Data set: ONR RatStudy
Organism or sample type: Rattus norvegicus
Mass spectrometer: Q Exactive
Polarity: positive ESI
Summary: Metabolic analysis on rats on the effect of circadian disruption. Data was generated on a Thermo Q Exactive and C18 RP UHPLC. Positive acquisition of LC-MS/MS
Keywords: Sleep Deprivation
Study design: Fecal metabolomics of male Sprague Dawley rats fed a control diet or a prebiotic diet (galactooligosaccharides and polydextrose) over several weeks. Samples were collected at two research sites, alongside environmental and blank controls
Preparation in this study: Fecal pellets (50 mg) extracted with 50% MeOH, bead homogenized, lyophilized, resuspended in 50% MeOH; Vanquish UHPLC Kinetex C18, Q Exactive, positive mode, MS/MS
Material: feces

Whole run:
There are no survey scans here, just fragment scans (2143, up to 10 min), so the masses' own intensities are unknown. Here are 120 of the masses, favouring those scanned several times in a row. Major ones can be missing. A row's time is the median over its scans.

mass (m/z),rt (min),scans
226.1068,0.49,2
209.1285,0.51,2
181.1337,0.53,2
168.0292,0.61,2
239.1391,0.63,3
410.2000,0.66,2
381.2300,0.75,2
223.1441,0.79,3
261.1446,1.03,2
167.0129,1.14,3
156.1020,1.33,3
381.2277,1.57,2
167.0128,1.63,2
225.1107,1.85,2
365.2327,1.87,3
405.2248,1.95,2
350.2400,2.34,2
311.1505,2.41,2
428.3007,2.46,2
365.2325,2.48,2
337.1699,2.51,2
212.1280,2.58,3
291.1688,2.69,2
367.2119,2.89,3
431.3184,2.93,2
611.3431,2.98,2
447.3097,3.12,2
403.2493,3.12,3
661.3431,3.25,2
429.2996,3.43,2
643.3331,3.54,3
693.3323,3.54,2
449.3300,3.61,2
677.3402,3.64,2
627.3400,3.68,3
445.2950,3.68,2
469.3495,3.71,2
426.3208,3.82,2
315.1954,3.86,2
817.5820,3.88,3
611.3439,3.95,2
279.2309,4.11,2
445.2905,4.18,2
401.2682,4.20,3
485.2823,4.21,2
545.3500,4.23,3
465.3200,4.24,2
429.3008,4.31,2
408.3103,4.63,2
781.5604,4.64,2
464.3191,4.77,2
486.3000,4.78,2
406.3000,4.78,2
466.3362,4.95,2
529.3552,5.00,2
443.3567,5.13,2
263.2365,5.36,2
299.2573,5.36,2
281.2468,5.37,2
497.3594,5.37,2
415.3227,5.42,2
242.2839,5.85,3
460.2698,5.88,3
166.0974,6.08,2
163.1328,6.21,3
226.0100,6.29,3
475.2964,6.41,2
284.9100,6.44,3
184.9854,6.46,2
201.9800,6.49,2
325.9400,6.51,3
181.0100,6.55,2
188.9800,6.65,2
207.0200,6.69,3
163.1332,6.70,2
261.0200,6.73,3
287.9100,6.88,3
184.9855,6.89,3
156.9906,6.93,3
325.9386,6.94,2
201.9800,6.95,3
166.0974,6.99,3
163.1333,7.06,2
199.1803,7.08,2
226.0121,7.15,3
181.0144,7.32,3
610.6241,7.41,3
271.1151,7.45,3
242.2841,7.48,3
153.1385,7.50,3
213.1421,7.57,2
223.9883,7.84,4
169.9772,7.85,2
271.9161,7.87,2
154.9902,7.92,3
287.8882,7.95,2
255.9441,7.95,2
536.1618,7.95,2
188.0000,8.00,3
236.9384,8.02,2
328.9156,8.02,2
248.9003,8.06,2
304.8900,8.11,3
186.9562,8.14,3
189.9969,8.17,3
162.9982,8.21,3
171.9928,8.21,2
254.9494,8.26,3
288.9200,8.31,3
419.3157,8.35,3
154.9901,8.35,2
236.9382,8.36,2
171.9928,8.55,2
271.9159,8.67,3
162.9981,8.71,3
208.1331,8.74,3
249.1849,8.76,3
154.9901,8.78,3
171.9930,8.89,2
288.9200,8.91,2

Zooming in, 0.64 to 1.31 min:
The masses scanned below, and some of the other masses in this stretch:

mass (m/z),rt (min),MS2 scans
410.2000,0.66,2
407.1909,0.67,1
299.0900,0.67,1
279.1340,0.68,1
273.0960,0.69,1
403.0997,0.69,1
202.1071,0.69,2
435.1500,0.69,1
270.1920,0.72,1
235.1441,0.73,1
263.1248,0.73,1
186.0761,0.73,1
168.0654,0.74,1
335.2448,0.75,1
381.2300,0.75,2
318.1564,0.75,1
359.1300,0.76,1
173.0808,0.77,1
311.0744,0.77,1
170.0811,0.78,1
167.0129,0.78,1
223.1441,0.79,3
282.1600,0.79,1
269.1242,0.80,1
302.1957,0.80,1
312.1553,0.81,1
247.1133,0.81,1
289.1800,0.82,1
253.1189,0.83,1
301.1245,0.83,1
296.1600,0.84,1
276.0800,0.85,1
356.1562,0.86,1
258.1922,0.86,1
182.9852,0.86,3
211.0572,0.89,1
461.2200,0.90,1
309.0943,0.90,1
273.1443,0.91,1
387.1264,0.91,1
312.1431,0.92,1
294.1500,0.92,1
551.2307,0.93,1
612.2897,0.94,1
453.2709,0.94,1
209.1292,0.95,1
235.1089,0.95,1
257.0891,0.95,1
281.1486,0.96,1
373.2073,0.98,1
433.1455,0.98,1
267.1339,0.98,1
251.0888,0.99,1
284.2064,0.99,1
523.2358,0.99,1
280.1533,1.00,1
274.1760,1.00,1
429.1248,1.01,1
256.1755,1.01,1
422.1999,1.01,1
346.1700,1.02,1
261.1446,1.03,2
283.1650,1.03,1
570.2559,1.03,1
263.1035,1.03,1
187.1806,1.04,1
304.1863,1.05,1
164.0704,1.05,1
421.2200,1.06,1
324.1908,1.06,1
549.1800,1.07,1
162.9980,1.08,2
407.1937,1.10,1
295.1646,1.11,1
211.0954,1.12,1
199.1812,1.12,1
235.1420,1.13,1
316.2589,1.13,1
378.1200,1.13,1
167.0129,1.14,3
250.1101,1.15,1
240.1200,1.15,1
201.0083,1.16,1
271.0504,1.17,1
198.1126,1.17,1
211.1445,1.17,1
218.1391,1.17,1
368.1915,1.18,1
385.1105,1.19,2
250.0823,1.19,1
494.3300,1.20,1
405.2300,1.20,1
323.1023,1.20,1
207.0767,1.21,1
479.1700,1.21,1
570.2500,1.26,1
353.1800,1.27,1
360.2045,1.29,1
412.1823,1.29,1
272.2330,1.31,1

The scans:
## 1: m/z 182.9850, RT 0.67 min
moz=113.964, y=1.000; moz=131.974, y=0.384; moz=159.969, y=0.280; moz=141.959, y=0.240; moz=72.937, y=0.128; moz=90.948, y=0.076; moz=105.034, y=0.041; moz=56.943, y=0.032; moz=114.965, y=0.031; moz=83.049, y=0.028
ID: Reads as inorganic or metal-containing ion. Confidence 0.80.

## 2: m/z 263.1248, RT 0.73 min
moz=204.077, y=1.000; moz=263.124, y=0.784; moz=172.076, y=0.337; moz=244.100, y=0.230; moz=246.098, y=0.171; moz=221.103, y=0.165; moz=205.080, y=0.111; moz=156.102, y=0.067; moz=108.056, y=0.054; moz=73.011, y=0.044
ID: Neutral losses: NH3 to 246.098. No formula scored well. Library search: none.

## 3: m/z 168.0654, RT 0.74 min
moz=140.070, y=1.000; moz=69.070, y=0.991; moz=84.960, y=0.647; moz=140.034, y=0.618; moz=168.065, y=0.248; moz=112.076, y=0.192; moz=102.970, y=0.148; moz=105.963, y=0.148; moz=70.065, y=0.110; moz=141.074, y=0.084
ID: The ion is C8H10NO3+. Confidence 0.99.
Peak formulas, by exact mass:
  69.070 = C5H9+ loss of C3HNO3
  70.065 = C4H8N+ loss of C4H2O3
  112.076 = C6H10NO+ loss of C2O2
  140.034 = C6H6NO3+ loss of C2H4
  140.070 = C7H10NO2+ loss of CO
  168.065 = precursor

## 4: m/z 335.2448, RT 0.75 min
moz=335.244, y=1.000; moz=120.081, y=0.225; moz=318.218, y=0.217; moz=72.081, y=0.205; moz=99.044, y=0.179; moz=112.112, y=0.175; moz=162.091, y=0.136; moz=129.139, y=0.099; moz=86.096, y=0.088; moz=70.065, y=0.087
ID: Ion C18H31N4O2+; neutral C18H30N4O2, RDBE 6; structure open.
Peak formulas, by exact mass:
  70.065 = C4H8N+
  72.081 = C4H10N+
  86.096 = C5H12N+
  99.044 = C5H7O2+
  112.112 = C7H14N+
  120.081 = C8H10N+
  129.139 = C7H17N2+
  162.091 = C10H12NO+ loss of C8H19N3O
  318.218 = C18H28N3O2+ loss of NH3
  335.244 = precursor

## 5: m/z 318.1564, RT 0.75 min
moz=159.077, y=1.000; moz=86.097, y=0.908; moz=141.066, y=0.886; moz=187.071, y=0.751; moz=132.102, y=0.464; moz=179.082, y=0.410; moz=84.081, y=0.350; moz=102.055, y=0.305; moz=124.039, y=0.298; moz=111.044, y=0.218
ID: By mass alone: 102.055 C4H8NO2+, 86.097 C5H12N+, 84.081 C5H10N+. Often a marker: 86.097 (leucine or isoleucine immonium), 84.081 (lysine or pipecolate immonium); isomers are possible. No formula scored well. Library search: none.

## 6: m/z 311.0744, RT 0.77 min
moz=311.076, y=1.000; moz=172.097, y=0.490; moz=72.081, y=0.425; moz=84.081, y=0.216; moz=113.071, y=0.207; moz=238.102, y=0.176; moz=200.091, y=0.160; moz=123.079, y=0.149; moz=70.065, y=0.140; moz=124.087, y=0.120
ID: By mass alone: 113.071 C5H9N2O+, 84.081 C5H10N+, 72.081 C4H10N+, 70.065 C4H8N+. Often a marker: 84.081 (lysine or pipecolate immonium), 70.065 (proline immonium); isomers are possible. No formula scored well. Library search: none.

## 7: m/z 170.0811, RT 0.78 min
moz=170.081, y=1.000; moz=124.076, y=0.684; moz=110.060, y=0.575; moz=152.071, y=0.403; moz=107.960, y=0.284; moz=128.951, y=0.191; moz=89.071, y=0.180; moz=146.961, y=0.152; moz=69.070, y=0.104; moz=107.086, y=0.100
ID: The ion is C8H12NO3+. Confidence 0.99.
Peak formulas, by exact mass:
  69.070 = C5H9+ loss of C3H3NO3
  110.060 = C6H8NO+ loss of C2H4O2
  124.076 = C7H10NO+ loss of CH2O2
  152.071 = C8H10NO2+ loss of H2O
  170.081 = precursor

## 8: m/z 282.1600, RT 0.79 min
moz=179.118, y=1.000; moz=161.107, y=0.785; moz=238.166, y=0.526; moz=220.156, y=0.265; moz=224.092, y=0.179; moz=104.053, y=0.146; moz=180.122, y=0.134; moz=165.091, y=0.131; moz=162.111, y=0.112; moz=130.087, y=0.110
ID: Ion C17H20N3O+, likely [M+H]+ of C17H19N3O; structure open. Confidence 0.84.
Peak formulas, by exact mass:
  161.107 = C10H13N2+ loss of C7H7NO
  179.118 = C10H15N2O+ loss of C7H5N

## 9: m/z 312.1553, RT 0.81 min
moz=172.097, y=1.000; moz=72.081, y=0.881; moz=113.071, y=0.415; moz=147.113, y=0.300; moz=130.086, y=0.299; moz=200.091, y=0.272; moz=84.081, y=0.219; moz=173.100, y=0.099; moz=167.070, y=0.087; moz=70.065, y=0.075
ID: Ion C14H22N3O5+, likely [M+H]+ of C14H21N3O5; structure open. Confidence 0.79.
Peak formulas, by exact mass:
  70.065 = C4H8N+
  72.081 = C4H10N+
  84.081 = C5H10N+
  113.071 = C5H9N2O+ loss of C9H13NO4
  130.086 = C6H12NO2+ loss of C8H10N2O3
  147.113 = C6H15N2O2+ loss of C8H7NO3
  167.070 = C9H11O3+ loss of C5H11N3O2
  172.097 = C8H14NO3+ loss of C6H8N2O2
  200.091 = C9H14NO4+ loss of C5H8N2O

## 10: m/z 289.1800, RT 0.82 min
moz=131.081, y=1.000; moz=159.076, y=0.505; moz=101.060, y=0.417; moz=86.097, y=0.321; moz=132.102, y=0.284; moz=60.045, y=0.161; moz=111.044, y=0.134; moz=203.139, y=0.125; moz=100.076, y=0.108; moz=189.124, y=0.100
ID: By mass alone: 86.097 C5H12N+, 60.045 C2H6NO+. Often a marker: 86.097 (leucine or isoleucine immonium); isomers are possible. No formula scored well. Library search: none.

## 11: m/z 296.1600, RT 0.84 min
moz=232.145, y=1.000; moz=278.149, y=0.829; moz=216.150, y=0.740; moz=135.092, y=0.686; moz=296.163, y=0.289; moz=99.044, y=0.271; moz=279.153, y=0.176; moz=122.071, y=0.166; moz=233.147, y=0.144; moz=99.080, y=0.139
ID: Tentative composition C14H22N3O4+. Confidence 0.82.
Peak formulas, by exact mass:
  99.044 = C5H7O2+ loss of C9H15N3O2
  99.080 = C6H11O+ loss of C8H11N3O3
  122.071 = C6H8N3+ loss of C8H14O4
  135.092 = C8H11N2+ loss of C6H11NO4
  216.150 = C13H18N3+ loss of CH4O4
  232.145 = C13H18N3O+ loss of CH2O2 + H2O
  278.149 = C14H20N3O3+ loss of H2O
  296.163 = precursor

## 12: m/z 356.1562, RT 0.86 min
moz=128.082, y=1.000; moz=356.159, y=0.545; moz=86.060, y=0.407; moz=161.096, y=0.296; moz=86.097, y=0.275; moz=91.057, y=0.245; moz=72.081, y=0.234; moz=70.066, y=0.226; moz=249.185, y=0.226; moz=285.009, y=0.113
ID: By mass alone: 86.097 C5H12N+, 86.060 C4H8NO+, 72.081 C4H10N+, 70.066 C4H8N+. Often a marker: 86.097 (leucine or isoleucine immonium), 70.066 (proline immonium); isomers are possible. No formula scored well. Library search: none.

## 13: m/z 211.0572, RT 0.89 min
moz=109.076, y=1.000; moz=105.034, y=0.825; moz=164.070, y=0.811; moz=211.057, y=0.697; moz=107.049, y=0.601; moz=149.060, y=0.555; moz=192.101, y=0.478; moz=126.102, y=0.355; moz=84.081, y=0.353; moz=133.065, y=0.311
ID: No formula scored well. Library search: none.

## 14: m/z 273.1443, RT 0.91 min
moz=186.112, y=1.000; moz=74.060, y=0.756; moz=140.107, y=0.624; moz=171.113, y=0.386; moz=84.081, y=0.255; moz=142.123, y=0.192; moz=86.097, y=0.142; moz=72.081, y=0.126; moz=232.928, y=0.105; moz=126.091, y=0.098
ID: Ion C12H21N2O5+, likely [M+H]+ of C12H20N2O5; structure open. Confidence 0.94. Likely class: Carboxylic acids and derivatives.
Peak formulas, by exact mass:
  72.081 = C4H10N+
  74.060 = C3H8NO+ loss of C9H13NO4
  84.081 = C5H10N+ loss of C7H11NO5
  86.097 = C5H12N+ loss of C7H9NO5
  126.091 = C7H12NO+ loss of C5H9NO4
  140.107 = C8H14NO+ loss of C4H7NO4
  142.123 = C8H16NO+ loss of C4H5NO4
  171.113 = C8H15N2O2+ loss of C4H6O3
  186.112 = C9H16NO3+ loss of C3H5NO2

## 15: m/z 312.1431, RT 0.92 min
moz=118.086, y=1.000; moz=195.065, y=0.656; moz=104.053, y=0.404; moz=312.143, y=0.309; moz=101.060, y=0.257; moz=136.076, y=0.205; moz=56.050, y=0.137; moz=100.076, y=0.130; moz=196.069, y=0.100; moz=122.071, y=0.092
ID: Tentative composition C15H22NO6+. Confidence 0.65.
Peak formulas, by exact mass:
  56.050 = C3H6N+
  100.076 = C5H10NO+
  101.060 = C5H9O2+
  118.086 = C5H12NO2+ loss of C10H10O4
  136.076 = C8H10NO+ loss of C7H12O5
  195.065 = C10H11O4+ loss of C5H11NO2
  312.143 = precursor

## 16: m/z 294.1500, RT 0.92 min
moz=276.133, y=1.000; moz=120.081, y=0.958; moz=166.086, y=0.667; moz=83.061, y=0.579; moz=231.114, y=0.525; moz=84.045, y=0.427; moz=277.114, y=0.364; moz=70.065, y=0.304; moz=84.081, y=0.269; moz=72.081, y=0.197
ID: By mass alone: 120.081 C8H10N+, 84.081 C5H10N+, 84.045 C4H6NO+, 83.061 C4H7N2+, 72.081 C4H10N+, 70.065 C4H8N+. Often a marker: 120.081 (phenylalanine immonium), 84.081 (lysine or pipecolate immonium), 84.045 (glutamate or glutamine fragment); isomers are possible. No formula scored well. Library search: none.

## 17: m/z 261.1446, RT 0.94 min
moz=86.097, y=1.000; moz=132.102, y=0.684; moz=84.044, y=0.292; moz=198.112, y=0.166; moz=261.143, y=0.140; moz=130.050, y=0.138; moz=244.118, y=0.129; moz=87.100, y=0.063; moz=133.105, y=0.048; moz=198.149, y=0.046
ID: gamma-Glutamylleucine, C11H20N2O5, [M+H]+, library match (level 2). SMILES OC(=O)C(N)CCC(O)=NC(CC(C)C)C(=O)O Isomers are not excluded. (Carboxylic acids and derivatives).
Peak formulas, by exact mass:
  84.044 = C4H6NO+ loss of C7H15NO4
  86.097 = C5H12N+ loss of C6H9NO5
  130.050 = C5H8NO3+ loss of C6H13NO2
  132.102 = C6H14NO2+ loss of C5H7NO3
  198.112 = C10H16NO3+ loss of CH5NO2
  244.118 = C11H18NO5+ loss of NH3
  261.143 = precursor

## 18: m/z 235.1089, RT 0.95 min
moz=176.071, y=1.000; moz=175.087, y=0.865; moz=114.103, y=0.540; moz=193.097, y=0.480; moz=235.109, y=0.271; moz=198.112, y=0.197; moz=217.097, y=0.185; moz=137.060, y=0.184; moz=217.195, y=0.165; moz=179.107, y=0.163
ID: Tentative composition C12H15N2O3+. This spectrum alone may not be enough to confirm it. Confidence 0.59.
Peak formulas, by exact mass:
  137.060 = C8H9O2+ loss of C4H6N2O
  175.087 = C10H11N2O+ loss of C2H4O2
  176.071 = C10H10NO2+ loss of C2H5NO
  179.107 = C11H15O2+ loss of CN2O
  193.097 = C10H13N2O2+ loss of C2H2O
  217.097 = C12H13N2O2+ loss of H2O
  235.109 = precursor

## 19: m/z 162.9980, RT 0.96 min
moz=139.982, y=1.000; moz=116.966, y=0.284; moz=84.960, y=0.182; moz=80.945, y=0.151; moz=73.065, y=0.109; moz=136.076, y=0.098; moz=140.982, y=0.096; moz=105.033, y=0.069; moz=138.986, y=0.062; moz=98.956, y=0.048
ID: Reads as inorganic or metal-containing ion. Confidence 0.80.

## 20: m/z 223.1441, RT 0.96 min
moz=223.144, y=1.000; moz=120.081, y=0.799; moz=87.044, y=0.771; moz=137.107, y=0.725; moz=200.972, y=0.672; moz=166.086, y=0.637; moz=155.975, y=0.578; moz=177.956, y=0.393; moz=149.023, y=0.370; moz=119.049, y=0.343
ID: The ion is C12H19N2O2+. This scan alone may not settle the call. Confidence 0.93.
Peak formulas, by exact mass:
  87.044 = C4H7O2+ loss of C8H12N2
  119.049 = C8H7O+ loss of C4H12N2O
  120.081 = C8H10N+ loss of C4H9NO2
  137.107 = C8H13N2+ loss of C4H6O2
  166.086 = C9H12NO2+ loss of C3H7N
  223.144 = precursor

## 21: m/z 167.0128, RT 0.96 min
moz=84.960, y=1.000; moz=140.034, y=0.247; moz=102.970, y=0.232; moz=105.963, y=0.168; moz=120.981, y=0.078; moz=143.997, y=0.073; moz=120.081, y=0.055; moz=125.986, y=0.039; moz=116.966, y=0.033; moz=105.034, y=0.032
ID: Reads as calcium adduct ion (CaC5H7N2O2+). Confidence 0.86.

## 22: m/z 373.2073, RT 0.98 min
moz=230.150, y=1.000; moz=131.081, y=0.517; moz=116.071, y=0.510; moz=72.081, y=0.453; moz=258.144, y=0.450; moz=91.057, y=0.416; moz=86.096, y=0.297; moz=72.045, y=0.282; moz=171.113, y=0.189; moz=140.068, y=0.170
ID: Ion C16H29N4O6+, likely [M+H]+ of C16H28N4O6; structure open. Confidence 0.82.
Peak formulas, by exact mass:
  72.045 = C3H6NO+
  72.081 = C4H10N+
  86.096 = C5H12N+
  116.071 = C5H10NO2+
  131.081 = C5H11N2O2+
  171.113 = C8H15N2O2+
  230.150 = C10H20N3O3+ loss of C6H9NO3
  258.144 = C11H20N3O4+ loss of C5H9NO2

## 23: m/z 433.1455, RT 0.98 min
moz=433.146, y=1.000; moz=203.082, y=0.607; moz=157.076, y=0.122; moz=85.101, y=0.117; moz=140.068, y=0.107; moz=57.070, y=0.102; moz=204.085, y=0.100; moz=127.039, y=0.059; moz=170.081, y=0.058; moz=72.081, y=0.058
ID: Tentative composition C20H26NaO9+. Another ion of the same compound would help confirm this.

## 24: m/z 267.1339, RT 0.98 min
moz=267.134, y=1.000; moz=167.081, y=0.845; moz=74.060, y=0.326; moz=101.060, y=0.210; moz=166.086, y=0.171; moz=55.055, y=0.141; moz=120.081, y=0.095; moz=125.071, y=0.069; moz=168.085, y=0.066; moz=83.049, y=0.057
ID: Ion C13H19N2O4+, likely [M+H]+ of C13H18N2O4; structure open. Confidence 0.96. Likely class: Carboxylic acids and derivatives.
Peak formulas, by exact mass:
  55.055 = C4H7+
  74.060 = C3H8NO+ loss of C10H11NO3
  83.049 = C5H7O+ loss of C8H12N2O3
  101.060 = C5H9O2+ loss of C8H10N2O2
  120.081 = C8H10N+ loss of C5H9NO4
  125.071 = C6H9N2O+ loss of C7H10O3
  166.086 = C9H12NO2+ loss of C4H7NO2
  167.081 = C8H11N2O2+ loss of C5H8O2
  267.134 = precursor

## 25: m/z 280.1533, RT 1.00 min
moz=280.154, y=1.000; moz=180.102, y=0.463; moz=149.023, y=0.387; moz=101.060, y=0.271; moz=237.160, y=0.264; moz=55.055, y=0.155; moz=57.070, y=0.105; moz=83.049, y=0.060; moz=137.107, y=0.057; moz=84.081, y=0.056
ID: Tentative composition C15H22NO4+. Confidence 0.88.
Peak formulas, by exact mass:
  55.055 = C4H7+
  57.070 = C4H9+
  83.049 = C5H7O+ loss of C10H15NO3
  84.081 = C5H10N+ loss of C10H12O4
  101.060 = C5H9O2+ loss of C10H13NO2
  149.023 = C8H5O3+ loss of C7H17NO
  180.102 = C10H14NO2+ loss of C5H8O2
  280.154 = precursor

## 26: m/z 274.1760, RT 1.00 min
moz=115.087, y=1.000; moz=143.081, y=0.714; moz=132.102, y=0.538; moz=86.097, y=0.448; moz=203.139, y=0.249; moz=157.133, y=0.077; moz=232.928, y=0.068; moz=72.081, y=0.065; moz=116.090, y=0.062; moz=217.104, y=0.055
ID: Ion C12H24N3O4+, likely [M+H]+ of C12H23N3O4; structure open. Confidence 0.98.
Chance of each structure for C12H23N3O4 [M+H]+:
  0.19 Ala-Ala-Leu, CC(C)CC(NC(=O)C(C)NC(=O)C(C)N)C(=O)O
  0.14 Ala-Ala-Ile, CCC(C)C(NC(=O)C(C)NC(=O)C(C)N)C(=O)O
  0.67 something else
Peak formulas, by exact mass:
  72.081 = C4H10N+
  86.097 = C5H12N+ loss of C7H12N2O4
  115.087 = C5H11N2O+ loss of C7H13NO3
  132.102 = C6H14NO2+ loss of C6H10N2O2
  143.081 = C6H11N2O2+ loss of C6H13NO2
  157.133 = C8H17N2O+ loss of C4H7NO3
  203.139 = C9H19N2O3+ loss of C3H5NO

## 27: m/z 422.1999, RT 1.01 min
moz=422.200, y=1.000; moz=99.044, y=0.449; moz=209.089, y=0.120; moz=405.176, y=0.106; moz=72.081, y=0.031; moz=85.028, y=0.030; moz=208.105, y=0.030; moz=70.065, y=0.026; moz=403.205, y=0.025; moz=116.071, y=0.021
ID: Ion C17H29N5NaO6+, likely [M+Na]+ of C17H29N5O6; structure open. Another ion of the same compound would help confirm this. Confidence 0.71.
Peak formulas, by exact mass:
  70.065 = C4H8N+
  72.081 = C4H10N+
  85.028 = C4H5O2+
  99.044 = C5H7O2+
  116.071 = C5H10NO2+
  405.176 = C17H26N4NaO6+ loss of NH3
  422.200 = precursor

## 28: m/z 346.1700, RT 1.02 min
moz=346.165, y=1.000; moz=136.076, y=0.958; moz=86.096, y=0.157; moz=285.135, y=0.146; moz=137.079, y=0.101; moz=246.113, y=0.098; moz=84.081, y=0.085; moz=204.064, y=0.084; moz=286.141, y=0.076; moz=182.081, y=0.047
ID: By mass alone: 86.096 C5H12N+, 84.081 C5H10N+. No formula scored well. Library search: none.

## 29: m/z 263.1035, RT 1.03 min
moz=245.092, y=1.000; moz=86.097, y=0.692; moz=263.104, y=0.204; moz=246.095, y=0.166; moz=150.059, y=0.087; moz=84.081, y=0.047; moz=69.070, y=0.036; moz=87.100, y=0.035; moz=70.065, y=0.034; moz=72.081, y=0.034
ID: Neutral losses: H2O to 245.092. Tentative formulas, best first: C13H15N2O4+ 0.37. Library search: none.

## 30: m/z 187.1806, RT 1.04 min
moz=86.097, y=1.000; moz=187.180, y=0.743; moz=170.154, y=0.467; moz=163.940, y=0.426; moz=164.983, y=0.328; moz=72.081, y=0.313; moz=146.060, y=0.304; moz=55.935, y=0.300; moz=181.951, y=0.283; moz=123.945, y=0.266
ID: Ion C10H23N2O+, likely [M+H]+ of C10H22N2O; structure open. Some main peaks are unassigned, so the spectrum may be mixed.

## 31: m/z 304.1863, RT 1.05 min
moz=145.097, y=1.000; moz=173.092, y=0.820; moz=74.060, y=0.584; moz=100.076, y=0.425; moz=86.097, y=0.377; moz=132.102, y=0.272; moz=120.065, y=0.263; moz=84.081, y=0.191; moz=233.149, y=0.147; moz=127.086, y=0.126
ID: Ion C13H26N3O5+, likely [M+H]+ of C13H25N3O5; structure open. Confidence 0.98. Likely class: Polypeptides.
Chance of each structure for C13H25N3O5 [M+H]+:
  0.11 Ala-Thr-Leu, CC(C)CC(NC(=O)C(NC(=O)C(C)N)C(C)O)C(=O)O
  0.06 Thr-Ala-Leu, CC(C)CC(NC(=O)C(C)NC(=O)C(N)C(C)O)C(=O)O
  0.04 Ala-Thr-Ile, CCC(C)C(NC(=O)C(NC(=O)C(C)N)C(C)O)C(=O)O
  0.79 something else
Peak formulas, by exact mass:
  74.060 = C3H8NO+
  84.081 = C5H10N+
  86.097 = C5H12N+
  100.076 = C5H10NO+
  120.065 = C4H10NO3+ loss of C9H16N2O2
  127.086 = C6H11N2O+ loss of C7H15NO4
  132.102 = C6H14NO2+ loss of C7H12N2O3
  145.097 = C6H13N2O2+ loss of C7H13NO3
  173.092 = C7H13N2O3+ loss of C6H13NO2
  233.149 = C10H21N2O4+ loss of C3H5NO

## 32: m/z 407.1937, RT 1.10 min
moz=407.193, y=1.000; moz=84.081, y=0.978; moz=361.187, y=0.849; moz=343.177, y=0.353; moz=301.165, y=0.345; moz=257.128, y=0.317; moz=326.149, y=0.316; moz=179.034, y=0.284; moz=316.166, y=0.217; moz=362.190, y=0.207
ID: Neutral losses: CH2O2 to 361.187, CH2O2 + H2O to 343.177. By mass alone: 84.081 C5H10N+. Often a marker: 84.081 (lysine or pipecolate immonium); isomers are possible. Tentative formulas, best first: C19H27N4O6+ 0.23. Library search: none.

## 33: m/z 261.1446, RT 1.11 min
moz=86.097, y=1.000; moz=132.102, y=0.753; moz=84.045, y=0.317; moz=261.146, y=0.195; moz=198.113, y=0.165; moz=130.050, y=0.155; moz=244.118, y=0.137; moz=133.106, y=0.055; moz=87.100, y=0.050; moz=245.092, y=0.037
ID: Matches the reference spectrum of gamma-Glutamylleucine. Formula C11H20N2O5, ion [M+H]+, structure CC(C)CC(N=C(O)CCC(N)C(=O)O)C(=O)O. No standard was run, so an isomer is possible. Belongs to Organic acids and derivatives > Carboxylic acids and derivatives.
Peak formulas, by exact mass:
  84.045 = C4H6NO+ loss of C7H15NO4
  86.097 = C5H12N+ loss of C6H9NO5
  130.050 = C5H8NO3+ loss of C6H13NO2
  132.102 = C6H14NO2+ loss of C5H7NO3
  198.113 = C10H16NO3+ loss of CH5NO2
  244.118 = C11H18NO5+ loss of NH3
  261.146 = precursor

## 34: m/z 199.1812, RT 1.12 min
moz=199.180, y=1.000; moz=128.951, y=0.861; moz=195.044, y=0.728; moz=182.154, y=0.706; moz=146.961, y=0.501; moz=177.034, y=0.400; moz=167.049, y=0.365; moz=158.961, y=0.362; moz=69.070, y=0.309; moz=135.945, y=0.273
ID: Tentative composition C11H23N2O+. This spectrum alone may not be enough to confirm it. Some main peaks are unassigned, so the spectrum may be mixed.

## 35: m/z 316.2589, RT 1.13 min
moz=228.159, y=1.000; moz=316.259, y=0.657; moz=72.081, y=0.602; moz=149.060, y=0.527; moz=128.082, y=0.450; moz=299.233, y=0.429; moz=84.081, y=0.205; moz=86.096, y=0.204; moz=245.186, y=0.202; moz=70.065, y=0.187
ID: Ion C16H34N3O3+, likely [M+H]+ of C16H33N3O3; structure open. Confidence 0.78.
Peak formulas, by exact mass:
  70.065 = C4H8N+
  72.081 = C4H10N+
  84.081 = C5H10N+
  86.096 = C5H12N+
  128.082 = C5H10N3O+ loss of C11H24O2
  149.060 = C9H9O2+
  228.159 = C12H22NO3+ loss of C4H12N2
  245.186 = C12H25N2O3+ loss of C4H9N
  299.233 = C16H31N2O3+ loss of NH3
  316.259 = precursor

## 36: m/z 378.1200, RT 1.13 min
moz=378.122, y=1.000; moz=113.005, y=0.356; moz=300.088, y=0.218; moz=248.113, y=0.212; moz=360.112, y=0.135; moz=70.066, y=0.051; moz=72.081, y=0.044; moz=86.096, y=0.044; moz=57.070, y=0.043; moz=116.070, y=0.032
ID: By mass alone: 116.070 C5H10NO2+, 86.096 C5H12N+, 72.081 C4H10N+, 70.066 C4H8N+, 57.070 C4H9+. Tentative formulas, best first: C15H24NO8S+ 0.15. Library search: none.

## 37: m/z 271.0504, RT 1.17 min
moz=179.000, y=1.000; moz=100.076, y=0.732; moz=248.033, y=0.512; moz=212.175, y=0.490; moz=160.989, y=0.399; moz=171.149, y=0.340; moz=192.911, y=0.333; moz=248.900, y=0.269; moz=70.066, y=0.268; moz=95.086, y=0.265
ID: Reads as iron adduct ion (FeC10H17NO4+). Confidence 0.81.

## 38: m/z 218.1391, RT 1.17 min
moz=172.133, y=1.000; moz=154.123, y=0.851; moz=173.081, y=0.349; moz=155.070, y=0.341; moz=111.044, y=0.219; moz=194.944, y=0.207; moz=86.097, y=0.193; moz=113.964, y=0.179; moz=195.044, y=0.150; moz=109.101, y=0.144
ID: The ion is C10H20NO4+. Confidence 1.00. Likely class: Carboxylic acids and derivatives.
Peak formulas, by exact mass:
  86.097 = C5H12N+ loss of C5H8O4
  109.101 = C8H13+ loss of C2H7NO4
  111.044 = C6H7O2+
  154.123 = C9H16NO+ loss of CH2O2 + H2O
  155.070 = C8H11O3+
  172.133 = C9H18NO2+ loss of CH2O2
  173.081 = C8H13O4+ loss of C2H7N

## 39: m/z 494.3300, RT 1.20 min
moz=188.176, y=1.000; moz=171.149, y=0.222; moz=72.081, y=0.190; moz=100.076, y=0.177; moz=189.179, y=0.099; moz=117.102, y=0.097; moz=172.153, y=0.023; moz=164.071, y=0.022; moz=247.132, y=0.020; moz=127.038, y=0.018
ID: By mass alone: 117.102 C5H13N2O+, 72.081 C4H10N+. No formula scored well. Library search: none.

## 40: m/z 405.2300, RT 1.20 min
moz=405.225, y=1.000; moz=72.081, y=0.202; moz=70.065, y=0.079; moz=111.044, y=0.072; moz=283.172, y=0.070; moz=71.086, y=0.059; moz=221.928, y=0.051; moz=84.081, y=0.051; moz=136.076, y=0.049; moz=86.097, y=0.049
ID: By mass alone: 136.076 C8H10NO+, 86.097 C5H12N+, 84.081 C5H10N+, 72.081 C4H10N+, 71.086 C5H11+, 70.065 C4H8N+. Often a marker: 136.076 (tyrosine immonium), 86.097 (leucine or isoleucine immonium), 84.081 (lysine or pipecolate immonium); isomers are possible. No formula scored well. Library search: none.

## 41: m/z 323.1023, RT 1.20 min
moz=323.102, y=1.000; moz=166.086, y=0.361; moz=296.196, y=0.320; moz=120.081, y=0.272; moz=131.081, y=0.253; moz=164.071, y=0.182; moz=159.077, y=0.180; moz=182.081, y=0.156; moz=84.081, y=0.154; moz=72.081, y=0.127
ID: By mass alone: 131.081 C5H11N2O2+, 120.081 C8H10N+, 84.081 C5H10N+, 72.081 C4H10N+. Often a marker: 120.081 (phenylalanine immonium), 84.081 (lysine or pipecolate immonium); isomers are possible. No formula scored well. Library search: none.

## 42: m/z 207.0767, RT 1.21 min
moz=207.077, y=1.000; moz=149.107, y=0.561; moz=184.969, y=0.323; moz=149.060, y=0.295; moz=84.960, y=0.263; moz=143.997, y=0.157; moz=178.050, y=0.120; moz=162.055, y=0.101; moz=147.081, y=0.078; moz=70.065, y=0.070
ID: Reads as calcium adduct ion (CaC4H15N4O3+). Confidence 0.65.

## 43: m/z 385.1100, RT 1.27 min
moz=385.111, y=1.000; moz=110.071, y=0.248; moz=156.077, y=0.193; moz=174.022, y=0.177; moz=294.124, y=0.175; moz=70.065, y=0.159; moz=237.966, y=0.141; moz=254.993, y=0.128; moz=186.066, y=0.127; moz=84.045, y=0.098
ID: By mass alone: 84.045 C4H6NO+, 70.065 C4H8N+. Often a marker: 84.045 (glutamate or glutamine fragment), 70.065 (proline immonium); isomers are possible. No formula scored well. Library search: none.

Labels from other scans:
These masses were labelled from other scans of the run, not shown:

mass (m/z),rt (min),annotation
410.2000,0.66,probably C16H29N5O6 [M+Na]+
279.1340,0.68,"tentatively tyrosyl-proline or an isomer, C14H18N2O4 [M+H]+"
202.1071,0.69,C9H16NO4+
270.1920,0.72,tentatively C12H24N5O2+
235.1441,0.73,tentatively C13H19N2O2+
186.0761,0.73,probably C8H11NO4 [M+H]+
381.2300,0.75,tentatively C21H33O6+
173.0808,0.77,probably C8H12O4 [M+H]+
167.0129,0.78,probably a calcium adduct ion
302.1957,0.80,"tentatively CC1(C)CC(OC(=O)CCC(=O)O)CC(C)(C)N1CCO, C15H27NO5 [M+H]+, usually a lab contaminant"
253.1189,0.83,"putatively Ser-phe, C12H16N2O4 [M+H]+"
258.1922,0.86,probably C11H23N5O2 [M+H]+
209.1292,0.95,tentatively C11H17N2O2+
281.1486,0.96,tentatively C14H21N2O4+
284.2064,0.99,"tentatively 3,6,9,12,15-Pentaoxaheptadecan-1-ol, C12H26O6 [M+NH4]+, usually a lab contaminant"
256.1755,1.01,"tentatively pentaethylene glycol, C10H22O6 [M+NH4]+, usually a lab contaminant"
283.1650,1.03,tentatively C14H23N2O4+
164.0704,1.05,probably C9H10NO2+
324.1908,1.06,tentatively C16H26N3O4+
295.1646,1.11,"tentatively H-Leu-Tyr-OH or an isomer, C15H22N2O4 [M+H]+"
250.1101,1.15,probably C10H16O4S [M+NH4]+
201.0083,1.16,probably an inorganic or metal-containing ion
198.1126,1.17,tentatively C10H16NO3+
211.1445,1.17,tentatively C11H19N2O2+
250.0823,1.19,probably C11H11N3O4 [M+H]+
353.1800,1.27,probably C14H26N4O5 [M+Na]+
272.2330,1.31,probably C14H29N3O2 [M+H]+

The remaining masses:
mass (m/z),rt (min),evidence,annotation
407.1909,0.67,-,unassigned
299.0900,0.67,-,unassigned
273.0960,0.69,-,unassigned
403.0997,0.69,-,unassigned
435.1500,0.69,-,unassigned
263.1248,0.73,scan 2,unassigned
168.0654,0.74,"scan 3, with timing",probably [M+H-H2O]+ of the molecule that gives 186.0761 (C8H11NO4)
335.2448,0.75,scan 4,C18H31N4O2+
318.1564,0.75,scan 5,unassigned
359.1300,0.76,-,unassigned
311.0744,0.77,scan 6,unassigned
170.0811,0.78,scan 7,C8H12NO3+
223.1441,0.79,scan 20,probably C12H19N2O2+
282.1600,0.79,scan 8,probably C17H19N3O [M+H]+
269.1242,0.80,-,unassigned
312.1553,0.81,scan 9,probably C14H21N3O5 [M+H]+
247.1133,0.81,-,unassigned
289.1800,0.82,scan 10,unassigned
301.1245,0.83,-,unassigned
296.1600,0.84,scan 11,tentatively C14H22N3O4+
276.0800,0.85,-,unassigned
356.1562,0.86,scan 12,unassigned
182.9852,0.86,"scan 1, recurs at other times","probably an inorganic or metal-containing ion (perhaps background, or a peak's tail)"
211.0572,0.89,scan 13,unassigned
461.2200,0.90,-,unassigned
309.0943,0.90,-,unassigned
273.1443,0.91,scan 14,probably C12H20N2O5 [M+H]+
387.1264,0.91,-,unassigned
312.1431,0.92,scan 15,tentatively C15H22NO6+
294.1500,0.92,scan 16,unassigned
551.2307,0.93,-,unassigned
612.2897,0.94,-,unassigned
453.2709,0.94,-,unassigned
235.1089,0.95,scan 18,tentatively C12H15N2O3+
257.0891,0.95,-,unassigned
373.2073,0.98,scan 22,probably C16H28N4O6 [M+H]+
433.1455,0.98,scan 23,tentatively C20H26NaO9+
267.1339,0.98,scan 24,probably C13H18N2O4 [M+H]+
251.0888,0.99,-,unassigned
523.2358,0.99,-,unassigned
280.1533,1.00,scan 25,tentatively C15H22NO4+
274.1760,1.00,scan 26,probably C12H23N3O4 [M+H]+
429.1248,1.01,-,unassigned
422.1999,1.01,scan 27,probably C17H29N5O6 [M+Na]+
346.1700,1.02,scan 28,unassigned
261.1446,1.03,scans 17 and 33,"putatively gamma-Glutamylleucine or an isomer, C11H20N2O5 [M+H]+"
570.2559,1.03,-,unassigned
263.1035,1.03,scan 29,unassigned
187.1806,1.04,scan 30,probably C10H22N2O [M+H]+ (the spectrum may be mixed)
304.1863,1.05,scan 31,probably C13H25N3O5 [M+H]+
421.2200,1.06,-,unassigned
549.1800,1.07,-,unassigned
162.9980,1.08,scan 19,probably an inorganic or metal-containing ion
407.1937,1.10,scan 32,unassigned
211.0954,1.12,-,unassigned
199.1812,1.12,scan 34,tentatively C11H23N2O+ (the spectrum may be mixed)
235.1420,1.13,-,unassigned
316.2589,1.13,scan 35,probably C16H33N3O3 [M+H]+
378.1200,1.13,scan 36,unassigned
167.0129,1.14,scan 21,probably a calcium adduct ion
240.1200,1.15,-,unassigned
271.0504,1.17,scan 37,probably an iron adduct ion
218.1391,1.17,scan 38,C10H20NO4+
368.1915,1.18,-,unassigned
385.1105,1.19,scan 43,unassigned
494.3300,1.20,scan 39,unassigned
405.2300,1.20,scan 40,unassigned
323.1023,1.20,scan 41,unassigned
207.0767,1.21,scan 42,probably a calcium adduct ion
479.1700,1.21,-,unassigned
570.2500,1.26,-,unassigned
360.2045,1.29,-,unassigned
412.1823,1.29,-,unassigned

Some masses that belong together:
- At 0.73 min, 2 masses probably come from one molecule, C8H11NO4: 186.0761 [M+H]+ and 168.0654 [M+H-H2O]+.